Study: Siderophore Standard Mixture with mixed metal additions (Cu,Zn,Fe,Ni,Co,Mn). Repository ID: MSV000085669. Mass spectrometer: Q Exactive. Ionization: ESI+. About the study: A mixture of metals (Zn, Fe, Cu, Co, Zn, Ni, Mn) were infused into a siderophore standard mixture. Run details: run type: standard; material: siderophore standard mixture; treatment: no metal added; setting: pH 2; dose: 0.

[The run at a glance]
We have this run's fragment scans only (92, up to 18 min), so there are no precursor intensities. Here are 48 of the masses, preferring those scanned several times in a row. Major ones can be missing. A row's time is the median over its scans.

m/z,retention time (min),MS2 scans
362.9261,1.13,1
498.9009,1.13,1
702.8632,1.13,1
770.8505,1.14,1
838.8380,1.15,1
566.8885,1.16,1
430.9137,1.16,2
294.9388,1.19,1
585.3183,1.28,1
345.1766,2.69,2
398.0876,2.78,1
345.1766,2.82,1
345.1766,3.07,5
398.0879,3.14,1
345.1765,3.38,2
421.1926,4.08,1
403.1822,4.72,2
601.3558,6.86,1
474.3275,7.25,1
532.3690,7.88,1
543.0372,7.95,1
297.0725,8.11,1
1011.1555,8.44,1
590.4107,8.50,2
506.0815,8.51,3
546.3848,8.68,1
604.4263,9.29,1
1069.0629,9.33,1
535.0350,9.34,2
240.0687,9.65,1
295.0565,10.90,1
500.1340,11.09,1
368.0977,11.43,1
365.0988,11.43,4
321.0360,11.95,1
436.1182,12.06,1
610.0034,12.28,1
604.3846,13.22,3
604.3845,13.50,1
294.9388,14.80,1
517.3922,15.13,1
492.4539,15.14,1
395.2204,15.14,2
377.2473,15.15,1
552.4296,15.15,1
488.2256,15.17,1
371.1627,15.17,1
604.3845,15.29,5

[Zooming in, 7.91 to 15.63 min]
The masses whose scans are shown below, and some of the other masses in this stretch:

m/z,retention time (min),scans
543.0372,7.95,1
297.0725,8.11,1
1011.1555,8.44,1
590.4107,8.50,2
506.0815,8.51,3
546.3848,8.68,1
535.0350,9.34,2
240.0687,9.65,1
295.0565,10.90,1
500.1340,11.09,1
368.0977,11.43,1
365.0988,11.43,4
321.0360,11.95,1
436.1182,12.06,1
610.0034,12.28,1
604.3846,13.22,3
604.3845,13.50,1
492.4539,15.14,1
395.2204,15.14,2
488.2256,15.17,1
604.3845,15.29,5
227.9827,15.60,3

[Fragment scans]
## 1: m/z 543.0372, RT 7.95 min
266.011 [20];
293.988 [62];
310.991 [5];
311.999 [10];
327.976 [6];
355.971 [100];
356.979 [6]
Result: Likely inorganic or metal-containing ion.

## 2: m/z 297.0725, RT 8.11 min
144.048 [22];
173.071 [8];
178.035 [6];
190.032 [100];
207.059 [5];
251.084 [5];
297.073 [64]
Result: Fragments: 190.032 C10H8NOS+, 173.071 C10H9N2O+, 144.048 C6H10NOS+. [M+H]+ of C13H16N2O2S2, probably OCC1CSC(C2CSC(c3ccccc3O)=N2)N1. Class: Phenols.
Chance of each structure for C13H16N2O2S2 [M+H]+:
OCC1CSC(C2CSC(c3ccccc3O)=N2)N1, p=78%
not listed, p=22%

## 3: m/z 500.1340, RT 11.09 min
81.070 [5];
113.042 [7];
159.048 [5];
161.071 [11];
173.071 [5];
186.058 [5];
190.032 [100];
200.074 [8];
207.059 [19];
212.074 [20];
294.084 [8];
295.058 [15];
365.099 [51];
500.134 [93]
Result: Assigned product ions: 365.099 C17H21N2O3S2+, 212.074 C10H14NO2S+, 190.032 C10H8NOS+. Ion C21H30N3O5S3+, likely [M+H]+ of C21H29N3O5S3; structure open.

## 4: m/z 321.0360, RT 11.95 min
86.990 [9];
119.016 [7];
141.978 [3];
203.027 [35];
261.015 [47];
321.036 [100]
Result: [M+H]+ of C14H12N2O3S2; best candidate, uncertain: COC(=O)C1CSC(c2csc(-c3ccccc3O)n2)=N1. Class: Carboxylic acids and derivatives.
Chance of each structure for C14H12N2O3S2 [M+H]+:
COC(=O)C1CSC(c2csc(-c3ccccc3O)n2)=N1, p=51%
COC(=O)C1CSC(C=Cc2nc3ccc(O)cc3s2)=N1, p=5%
not listed, p=44%

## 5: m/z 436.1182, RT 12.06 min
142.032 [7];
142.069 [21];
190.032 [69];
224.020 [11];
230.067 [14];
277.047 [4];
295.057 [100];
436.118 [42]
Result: Peaks explained: 295.057 C13H15N2O2S2+, 190.032 C10H8NOS+, 142.069 C7H12NS+. Ion C20H26N3O2S3+, likely [M+H]+ of C20H25N3O2S3; structure open.
Chance of each structure for C20H25N3O2S3 [M+H]+:
C=CC1(C)CSC(CC(O)C2CSC(C3CSC(c4ccccc4O)=N3)N2)=N1 (in silico), p=13%
C=C1CSC(C(C)(C)C(O)C2CSC(C3CSC(c4ccccc4O)=N3)N2)=N1 (in silico), p=5%
not listed, p=82%

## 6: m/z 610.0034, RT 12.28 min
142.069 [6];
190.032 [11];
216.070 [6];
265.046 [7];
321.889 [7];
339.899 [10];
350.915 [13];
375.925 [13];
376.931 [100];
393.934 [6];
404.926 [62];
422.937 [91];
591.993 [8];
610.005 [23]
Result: Likely inorganic or metal-containing ion.

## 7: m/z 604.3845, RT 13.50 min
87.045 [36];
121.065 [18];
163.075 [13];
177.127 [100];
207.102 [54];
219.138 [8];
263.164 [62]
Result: Assigned product ions: 263.164 C16H23O3+, 177.127 C12H17O+. [M+NH4]+ of C34H50O8; best candidate, uncertain: Cc1cc(CCC(=O)OCCOCCOCCOC(=O)CCc2cc(C)c(O)c(C(C)(C)C)c2)cc(C(C)(C)C)c1O. Class: Benzene and substituted derivatives.
Chance of each structure for C34H50O8 [M+NH4]+:
Cc1cc(CCC(=O)OCCOCCOCCOC(=O)CCc2cc(C)c(O)c(C(C)(C)C)c2)cc(C(C)(C)C)c1O, p=67%
not listed, p=33%

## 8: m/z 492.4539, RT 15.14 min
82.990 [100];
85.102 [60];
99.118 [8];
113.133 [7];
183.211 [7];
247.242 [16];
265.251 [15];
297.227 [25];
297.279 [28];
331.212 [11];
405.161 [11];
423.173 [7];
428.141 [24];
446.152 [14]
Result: By mass alone: 113.133 C8H17+, 99.118 C7H15+, 85.102 C6H13+.

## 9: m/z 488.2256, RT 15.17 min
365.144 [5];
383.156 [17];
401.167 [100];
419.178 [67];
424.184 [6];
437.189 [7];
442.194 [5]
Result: Formula candidates: C19H39NO11P+ 0.27.

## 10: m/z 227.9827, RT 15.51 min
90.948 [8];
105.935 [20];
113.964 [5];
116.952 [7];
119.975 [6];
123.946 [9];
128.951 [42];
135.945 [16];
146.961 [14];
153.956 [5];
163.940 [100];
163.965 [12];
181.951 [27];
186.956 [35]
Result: Likely inorganic or metal-containing ion.

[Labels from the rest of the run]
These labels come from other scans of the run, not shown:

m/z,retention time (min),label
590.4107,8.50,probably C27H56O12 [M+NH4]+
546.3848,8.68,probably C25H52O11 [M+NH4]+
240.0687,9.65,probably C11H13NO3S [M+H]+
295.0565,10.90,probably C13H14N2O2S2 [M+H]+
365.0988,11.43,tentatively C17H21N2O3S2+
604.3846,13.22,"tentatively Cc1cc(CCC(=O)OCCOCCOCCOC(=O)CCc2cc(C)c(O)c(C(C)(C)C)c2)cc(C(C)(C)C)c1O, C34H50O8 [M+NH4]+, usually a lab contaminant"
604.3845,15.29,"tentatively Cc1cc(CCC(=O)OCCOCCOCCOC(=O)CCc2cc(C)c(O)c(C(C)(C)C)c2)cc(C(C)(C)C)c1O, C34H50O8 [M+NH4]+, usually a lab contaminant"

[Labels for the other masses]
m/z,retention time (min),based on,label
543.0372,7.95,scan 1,probably an inorganic or metal-containing ion
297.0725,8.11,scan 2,"likely OCC1CSC(C2CSC(c3ccccc3O)=N2)N1, C13H16N2O2S2 [M+H]+"
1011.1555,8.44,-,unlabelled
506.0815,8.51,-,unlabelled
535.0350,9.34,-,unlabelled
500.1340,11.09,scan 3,probably C21H29N3O5S3 [M+H]+
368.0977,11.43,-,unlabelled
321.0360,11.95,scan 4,"tentatively COC(=O)C1CSC(c2csc(-c3ccccc3O)n2)=N1, C14H12N2O3S2 [M+H]+"
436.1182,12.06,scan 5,probably C20H25N3O2S3 [M+H]+
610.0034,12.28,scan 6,probably an inorganic or metal-containing ion
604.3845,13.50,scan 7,"tentatively Cc1cc(CCC(=O)OCCOCCOCCOC(=O)CCc2cc(C)c(O)c(C(C)(C)C)c2)cc(C(C)(C)C)c1O, C34H50O8 [M+NH4]+, usually a lab contaminant"
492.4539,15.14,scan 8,unlabelled
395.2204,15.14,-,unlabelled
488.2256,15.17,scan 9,unlabelled
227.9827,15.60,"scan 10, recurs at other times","probably an inorganic or metal-containing ion (perhaps background, or a peak's tail)"